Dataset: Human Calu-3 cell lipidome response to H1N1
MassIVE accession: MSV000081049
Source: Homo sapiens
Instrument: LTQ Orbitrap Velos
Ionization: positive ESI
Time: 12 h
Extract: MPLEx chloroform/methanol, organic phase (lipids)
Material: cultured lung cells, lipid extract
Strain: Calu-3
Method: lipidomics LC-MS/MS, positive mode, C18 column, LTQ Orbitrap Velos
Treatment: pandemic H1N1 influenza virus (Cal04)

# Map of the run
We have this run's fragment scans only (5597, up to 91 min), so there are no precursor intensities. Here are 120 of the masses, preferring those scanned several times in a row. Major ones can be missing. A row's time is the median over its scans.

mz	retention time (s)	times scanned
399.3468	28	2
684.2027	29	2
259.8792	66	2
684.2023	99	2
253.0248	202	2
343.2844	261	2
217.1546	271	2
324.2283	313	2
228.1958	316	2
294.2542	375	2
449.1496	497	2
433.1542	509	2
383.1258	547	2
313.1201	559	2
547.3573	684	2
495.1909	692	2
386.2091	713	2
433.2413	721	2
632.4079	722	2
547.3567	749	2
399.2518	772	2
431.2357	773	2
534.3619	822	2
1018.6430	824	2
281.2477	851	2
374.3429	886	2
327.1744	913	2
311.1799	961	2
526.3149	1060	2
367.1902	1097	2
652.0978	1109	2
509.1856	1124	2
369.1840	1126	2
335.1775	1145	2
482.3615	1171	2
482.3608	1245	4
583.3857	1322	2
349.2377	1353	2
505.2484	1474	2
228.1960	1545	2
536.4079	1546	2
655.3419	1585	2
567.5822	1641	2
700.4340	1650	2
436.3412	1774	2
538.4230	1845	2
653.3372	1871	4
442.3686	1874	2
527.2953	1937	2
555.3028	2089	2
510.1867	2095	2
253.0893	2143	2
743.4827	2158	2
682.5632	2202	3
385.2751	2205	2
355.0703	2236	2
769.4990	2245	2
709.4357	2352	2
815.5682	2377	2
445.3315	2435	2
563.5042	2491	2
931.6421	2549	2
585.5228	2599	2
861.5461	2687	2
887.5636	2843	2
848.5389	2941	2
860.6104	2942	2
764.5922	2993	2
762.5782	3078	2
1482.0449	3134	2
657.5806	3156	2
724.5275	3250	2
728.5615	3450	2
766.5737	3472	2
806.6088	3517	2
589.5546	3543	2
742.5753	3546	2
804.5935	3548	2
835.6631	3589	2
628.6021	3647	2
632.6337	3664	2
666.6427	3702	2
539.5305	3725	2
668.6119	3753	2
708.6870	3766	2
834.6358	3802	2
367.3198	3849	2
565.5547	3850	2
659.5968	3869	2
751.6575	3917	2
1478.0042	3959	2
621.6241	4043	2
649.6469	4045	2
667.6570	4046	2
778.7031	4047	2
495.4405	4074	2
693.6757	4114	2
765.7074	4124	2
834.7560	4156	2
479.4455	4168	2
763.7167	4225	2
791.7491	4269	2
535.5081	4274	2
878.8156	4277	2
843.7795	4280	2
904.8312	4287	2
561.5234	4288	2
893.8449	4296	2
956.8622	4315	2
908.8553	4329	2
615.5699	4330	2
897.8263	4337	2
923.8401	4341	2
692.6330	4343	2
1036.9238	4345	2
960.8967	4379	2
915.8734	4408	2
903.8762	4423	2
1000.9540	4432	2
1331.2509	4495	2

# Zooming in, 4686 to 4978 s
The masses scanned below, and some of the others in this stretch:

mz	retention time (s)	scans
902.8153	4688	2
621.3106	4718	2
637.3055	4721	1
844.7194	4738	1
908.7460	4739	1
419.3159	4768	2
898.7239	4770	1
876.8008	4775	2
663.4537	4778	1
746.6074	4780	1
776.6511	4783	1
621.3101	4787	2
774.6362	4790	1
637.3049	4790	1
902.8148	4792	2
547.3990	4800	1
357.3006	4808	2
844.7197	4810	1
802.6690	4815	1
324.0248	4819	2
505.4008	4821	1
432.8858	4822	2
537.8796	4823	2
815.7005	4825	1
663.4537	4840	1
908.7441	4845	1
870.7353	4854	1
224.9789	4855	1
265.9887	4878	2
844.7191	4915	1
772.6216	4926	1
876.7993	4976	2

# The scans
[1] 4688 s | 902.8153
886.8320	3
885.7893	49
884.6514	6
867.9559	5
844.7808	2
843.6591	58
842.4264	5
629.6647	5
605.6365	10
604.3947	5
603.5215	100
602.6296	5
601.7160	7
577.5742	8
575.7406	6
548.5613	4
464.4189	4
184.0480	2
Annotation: Composition C57H108NO6+; not identified further. (p = 0.98).
Assigned peaks: 885.7893 C57H105O6+ | 603.5215 C38H69NO4+•

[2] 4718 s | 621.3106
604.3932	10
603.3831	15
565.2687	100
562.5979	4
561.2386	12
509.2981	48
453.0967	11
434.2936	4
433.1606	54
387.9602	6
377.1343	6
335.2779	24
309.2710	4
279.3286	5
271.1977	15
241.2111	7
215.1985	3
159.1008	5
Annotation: Composition C33H51O7P2+; not identified further. A better scan would help confirm this.

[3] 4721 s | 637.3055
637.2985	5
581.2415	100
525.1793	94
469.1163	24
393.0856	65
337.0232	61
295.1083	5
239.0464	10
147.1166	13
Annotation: Tentative composition C33H51O8P2+. (p = 0.58).
Ranked candidates for C33H50O8P2 [M+H]+: CC(C)(C)c1ccc(OP2(=O)OCC3(CO2)COP(=O)(Oc2ccc(C(C)(C)C)cc2C(C)(C)C)OC3)c(C(C)(C)C)c1: 0.28 | not listed: 0.72
Assigned peaks: 637.2985 C33H51O8P2+ precursor | 581.2415 C29H43O8P2+ | 525.1793 C25H35O8P2+ | 469.1163 C21H27O8P2+ | 393.0856 C15H23O8P2+ | 337.0232 C11H15O8P2+ | 239.0464 C11H12O4P+ | 147.1166 C11H15+

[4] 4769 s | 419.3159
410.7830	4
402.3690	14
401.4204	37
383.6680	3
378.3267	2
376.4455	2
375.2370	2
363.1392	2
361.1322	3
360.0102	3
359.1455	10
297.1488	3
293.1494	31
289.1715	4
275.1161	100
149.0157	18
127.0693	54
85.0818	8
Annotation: Tentative composition C26H43O4+. A better scan would help confirm this. Much of the strong signal is not assigned to this ion.

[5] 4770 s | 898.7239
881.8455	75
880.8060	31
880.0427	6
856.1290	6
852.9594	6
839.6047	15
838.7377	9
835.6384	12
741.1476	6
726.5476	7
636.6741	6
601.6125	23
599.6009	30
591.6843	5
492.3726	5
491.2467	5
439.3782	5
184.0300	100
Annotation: Tentatively the lipid PC 44:2 (C52H100NO8P, [M+H]+). A better scan would help confirm this. (p = 0.69).
Assigned peaks: 599.6009 C41H77NO+• | 439.3782 C27H51O4+

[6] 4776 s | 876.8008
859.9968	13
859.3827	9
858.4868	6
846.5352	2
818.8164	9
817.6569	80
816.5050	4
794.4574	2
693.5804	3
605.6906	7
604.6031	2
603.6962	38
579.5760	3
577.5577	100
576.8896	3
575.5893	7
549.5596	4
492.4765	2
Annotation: Tentative composition C55H106NO6+.

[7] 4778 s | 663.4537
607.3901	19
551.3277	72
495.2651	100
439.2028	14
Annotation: [M+H]+ of C42H63O4P, probably Tris(2,4-di-tert-butylphenyl)phosphate, CC(C)(C)c1ccc(OP(=O)(Oc2ccc(C(C)(C)C)cc2C(C)(C)C)Oc2ccc(C(C)(C)C)cc2C(C)(C)C)c(C(C)(C)C)c1. (p = 0.80). Likely class: Organic phosphoric acids and derivatives.
Ranked candidates for C42H63O4P [M+H]+: Tris(2,4-di-tert-butylphenyl)phosphate, CC(C)(C)c1ccc(OP(=O)(Oc2ccc(C(C)(C)C)cc2C(C)(C)C)Oc2ccc(C(C)(C)C)cc2C(C)(C)C)c(C(C)(C)C)c1: 0.80 | tris(3,5-ditert-butylphenyl) phosphate, CC(C)(C)c1cc(OP(=O)(Oc2cc(C(C)(C)C)cc(C(C)(C)C)c2)Oc2cc(C(C)(C)C)cc(C(C)(C)C)c2)cc(C(C)(C)C)c1: 0.04 | not listed: 0.16
Assigned peaks: 607.3901 C38H56O4P+ | 551.3277 C34H48O4P+ | 495.2651 C30H40O4P+ | 439.2028 C26H32O4P+

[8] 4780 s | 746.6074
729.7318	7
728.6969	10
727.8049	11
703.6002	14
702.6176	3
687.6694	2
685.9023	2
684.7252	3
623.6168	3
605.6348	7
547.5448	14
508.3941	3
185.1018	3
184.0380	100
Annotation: Tentative composition C42H85NO7P+. A better scan would help confirm this. (p = 0.76).
Assigned peaks: 703.6002 C41H84O6P+ | 547.5448 C37H71O2+ | 184.0380 C4H11NO5P+

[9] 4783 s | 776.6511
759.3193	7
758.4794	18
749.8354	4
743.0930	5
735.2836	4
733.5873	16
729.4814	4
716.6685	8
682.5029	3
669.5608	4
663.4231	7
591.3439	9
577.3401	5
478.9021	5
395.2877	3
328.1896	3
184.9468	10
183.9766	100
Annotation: Tentative composition C44H91NO7P+. A better scan would help confirm this. (p = 0.67)

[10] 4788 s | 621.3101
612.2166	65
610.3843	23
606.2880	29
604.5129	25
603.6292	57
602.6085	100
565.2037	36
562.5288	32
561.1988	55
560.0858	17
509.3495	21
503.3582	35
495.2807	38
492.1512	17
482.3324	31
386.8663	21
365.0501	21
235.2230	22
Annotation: Composition C33H51O7P2+; not identified further. A better scan would help confirm this.

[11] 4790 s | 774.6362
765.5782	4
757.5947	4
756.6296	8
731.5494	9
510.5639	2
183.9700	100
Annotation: Tentative composition C44H89NO7P+. A better scan would help confirm this. Much of the strong signal is not assigned to this ion.

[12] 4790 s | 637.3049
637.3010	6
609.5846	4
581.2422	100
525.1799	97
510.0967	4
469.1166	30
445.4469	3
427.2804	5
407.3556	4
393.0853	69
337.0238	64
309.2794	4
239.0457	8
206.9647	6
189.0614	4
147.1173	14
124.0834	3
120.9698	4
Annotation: Ion C33H51O8P2+, likely [M+H]+ of C33H50O8P2; structure open. (p = 0.75).
Ranked candidates for C33H50O8P2 [M+H]+: CC(C)(C)c1ccc(OP2(=O)OCC3(CO2)COP(=O)(Oc2ccc(C(C)(C)C)cc2C(C)(C)C)OC3)c(C(C)(C)C)c1: 0.38 | not listed: 0.62
Assigned peaks: 637.3010 C33H51O8P2+ precursor | 581.2422 C29H43O8P2+ | 525.1799 C25H35O8P2+ | 469.1166 C21H27O8P2+ | 393.0853 C15H23O8P2+ | 337.0238 C11H15O8P2+ | 147.1173 C11H15+

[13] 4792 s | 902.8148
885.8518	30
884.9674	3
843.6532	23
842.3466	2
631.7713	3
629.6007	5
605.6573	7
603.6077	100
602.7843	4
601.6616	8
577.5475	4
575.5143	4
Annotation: Ion C57H108NO6+, likely [M+NH4]+ of C57H104O6; structure open. (p = 0.92). Likely class: Glycerolipids. A better scan would help confirm this.
Assigned peaks: 605.6573 C42H85O+ | 603.6077 C41H79O2+ | 601.6616 C43H85+

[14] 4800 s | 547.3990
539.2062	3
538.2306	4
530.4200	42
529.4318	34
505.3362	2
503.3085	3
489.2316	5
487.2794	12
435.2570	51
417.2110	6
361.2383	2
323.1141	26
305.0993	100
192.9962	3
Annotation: Tentative composition C33H55O6+. A better scan would help confirm this. Much of the strong signal is not assigned to this ion.

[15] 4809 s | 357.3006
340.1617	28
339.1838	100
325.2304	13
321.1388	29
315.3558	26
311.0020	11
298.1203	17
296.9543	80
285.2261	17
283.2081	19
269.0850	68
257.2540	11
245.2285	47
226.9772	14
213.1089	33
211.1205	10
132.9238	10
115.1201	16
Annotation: Composition C21H41O4+; not identified further. A better scan would help confirm this.

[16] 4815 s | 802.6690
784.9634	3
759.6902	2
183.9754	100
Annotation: Tentative composition C46H93NO7P+. A better scan would help confirm this.

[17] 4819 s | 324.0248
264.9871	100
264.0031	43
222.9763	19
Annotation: Precursor loses C2H4O2 to 264.0031. Tentative formulas, best first: C11H12NNaO7P+, score 0.11. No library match.

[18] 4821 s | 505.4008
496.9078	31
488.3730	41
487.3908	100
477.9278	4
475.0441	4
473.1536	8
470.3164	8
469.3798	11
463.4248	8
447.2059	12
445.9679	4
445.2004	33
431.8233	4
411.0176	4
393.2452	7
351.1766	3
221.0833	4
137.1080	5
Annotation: Tentative composition C30H53N2O4+. (p = 0.87).
Assigned peaks: 488.3730 C30H50NO4+ | 487.3908 C30H51N2O3+ | 469.3798 C30H49N2O2+ | 137.1080 C8H13N2+

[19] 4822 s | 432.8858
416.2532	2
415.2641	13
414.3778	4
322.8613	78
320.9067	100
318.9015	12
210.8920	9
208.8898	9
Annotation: Likely inorganic or metal-containing ion. A better scan would help confirm this. (p = 0.78)

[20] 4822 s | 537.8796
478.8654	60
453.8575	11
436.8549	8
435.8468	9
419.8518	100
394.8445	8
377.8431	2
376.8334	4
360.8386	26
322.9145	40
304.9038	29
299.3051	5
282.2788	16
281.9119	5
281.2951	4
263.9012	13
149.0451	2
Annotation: Likely inorganic or metal-containing ion. (p = 0.80)

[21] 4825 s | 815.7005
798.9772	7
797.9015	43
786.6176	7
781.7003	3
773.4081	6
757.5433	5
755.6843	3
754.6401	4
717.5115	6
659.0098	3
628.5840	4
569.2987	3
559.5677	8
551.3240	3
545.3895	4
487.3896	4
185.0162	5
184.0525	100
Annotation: Tentatively the lipid SM 42:1;O2 (C47H95N2O6P, [M+H]+). (p = 0.58)

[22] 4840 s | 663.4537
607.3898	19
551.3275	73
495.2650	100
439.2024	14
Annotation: [M+H]+ of Tris(2,4-di-tert-butylphenyl)phosphate (C42H63O4P); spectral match. CC(C)(C)c1cc(C(C)(C)C)ccc1OP(=O)(Oc1ccc(C(C)(C)C)cc1C(C)(C)C)Oc1ccc(C(C)(C)C)cc1C(C)(C)C. (Organic acids and derivatives / Organic phosphoric acids and derivatives).
Assigned peaks: 607.3898 C38H56O4P+ | 551.3275 C34H48O4P+ | 495.2650 C30H40O4P+ | 439.2024 C26H32O4P+

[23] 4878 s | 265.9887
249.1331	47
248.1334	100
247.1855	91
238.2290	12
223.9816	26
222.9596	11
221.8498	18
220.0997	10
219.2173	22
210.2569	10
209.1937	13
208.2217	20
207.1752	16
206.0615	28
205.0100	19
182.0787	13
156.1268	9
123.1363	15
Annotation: Likely inorganic or metal-containing ion. A better scan would help confirm this. (p = 0.78)

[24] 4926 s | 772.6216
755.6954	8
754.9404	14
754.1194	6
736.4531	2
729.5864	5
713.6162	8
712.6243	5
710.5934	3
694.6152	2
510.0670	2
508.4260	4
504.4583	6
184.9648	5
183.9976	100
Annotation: Tentative composition C44H87NO7P+. Much of the strong signal is not assigned to this ion.

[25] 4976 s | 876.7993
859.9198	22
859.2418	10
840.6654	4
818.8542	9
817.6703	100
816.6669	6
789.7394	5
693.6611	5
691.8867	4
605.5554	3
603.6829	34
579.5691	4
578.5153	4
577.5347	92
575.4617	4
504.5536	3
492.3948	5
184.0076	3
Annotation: Tentative composition C55H106NO6+.

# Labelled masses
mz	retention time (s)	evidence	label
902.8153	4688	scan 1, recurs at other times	C57H108NO6+ (perhaps background, or a peak's tail)
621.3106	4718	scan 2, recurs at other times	probably C33H51O7P2+ (perhaps background, or a peak's tail)
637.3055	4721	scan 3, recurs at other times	tentatively C33H51O8P2+ (perhaps background, or a peak's tail)
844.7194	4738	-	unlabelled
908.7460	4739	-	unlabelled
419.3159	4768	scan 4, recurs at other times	tentatively C26H43O4+ (the spectrum may be mixed) (perhaps background, or a peak's tail)
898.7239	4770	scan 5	tentatively PC 44:2, C52H100NO8P [M+H]+
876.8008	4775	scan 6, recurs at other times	tentatively C55H106NO6+ (perhaps background, or a peak's tail)
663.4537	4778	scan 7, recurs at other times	likely Tris(2,4-di-tert-butylphenyl)phosphate, C42H63O4P [M+H]+, usually a lab contaminant (perhaps background, or a peak's tail)
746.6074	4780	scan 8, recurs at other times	tentatively C42H85NO7P+ (perhaps background, or a peak's tail)
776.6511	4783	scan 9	tentatively C44H91NO7P+
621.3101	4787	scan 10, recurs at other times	probably C33H51O7P2+ (perhaps background, or a peak's tail)
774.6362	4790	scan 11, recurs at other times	tentatively C44H89NO7P+ (the spectrum may be mixed) (perhaps background, or a peak's tail)
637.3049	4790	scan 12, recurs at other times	probably C33H50O8P2 [M+H]+ (perhaps background, or a peak's tail)
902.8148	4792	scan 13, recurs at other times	probably C57H104O6 [M+NH4]+ (perhaps background, or a peak's tail)
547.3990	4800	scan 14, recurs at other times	tentatively C33H55O6+ (the spectrum may be mixed) (perhaps background, or a peak's tail)
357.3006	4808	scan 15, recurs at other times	probably C21H41O4+ (perhaps background, or a peak's tail)
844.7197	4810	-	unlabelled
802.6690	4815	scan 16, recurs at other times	tentatively C46H93NO7P+ (perhaps background, or a peak's tail)
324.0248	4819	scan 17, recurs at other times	unlabelled (perhaps background, or a peak's tail)
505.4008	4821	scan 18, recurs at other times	tentatively C30H53N2O4+ (perhaps background, or a peak's tail)
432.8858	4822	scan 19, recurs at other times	probably an inorganic or metal-containing ion (perhaps background, or a peak's tail)
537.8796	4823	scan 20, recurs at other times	probably an inorganic or metal-containing ion (perhaps background, or a peak's tail)
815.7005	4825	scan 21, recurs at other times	tentatively SM 42:1;O2, C47H95N2O6P [M+H]+ (perhaps background, or a peak's tail)
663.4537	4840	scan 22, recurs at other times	putatively Tris(2,4-di-tert-butylphenyl)phosphate, C42H63O4P [M+H]+, usually a lab contaminant (perhaps background, or a peak's tail)
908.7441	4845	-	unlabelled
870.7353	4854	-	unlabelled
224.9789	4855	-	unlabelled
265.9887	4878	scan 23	probably an inorganic or metal-containing ion
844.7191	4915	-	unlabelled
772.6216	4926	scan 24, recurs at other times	tentatively C44H87NO7P+ (the spectrum may be mixed) (perhaps background, or a peak's tail)
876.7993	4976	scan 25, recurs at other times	tentatively C55H106NO6+ (perhaps background, or a peak's tail)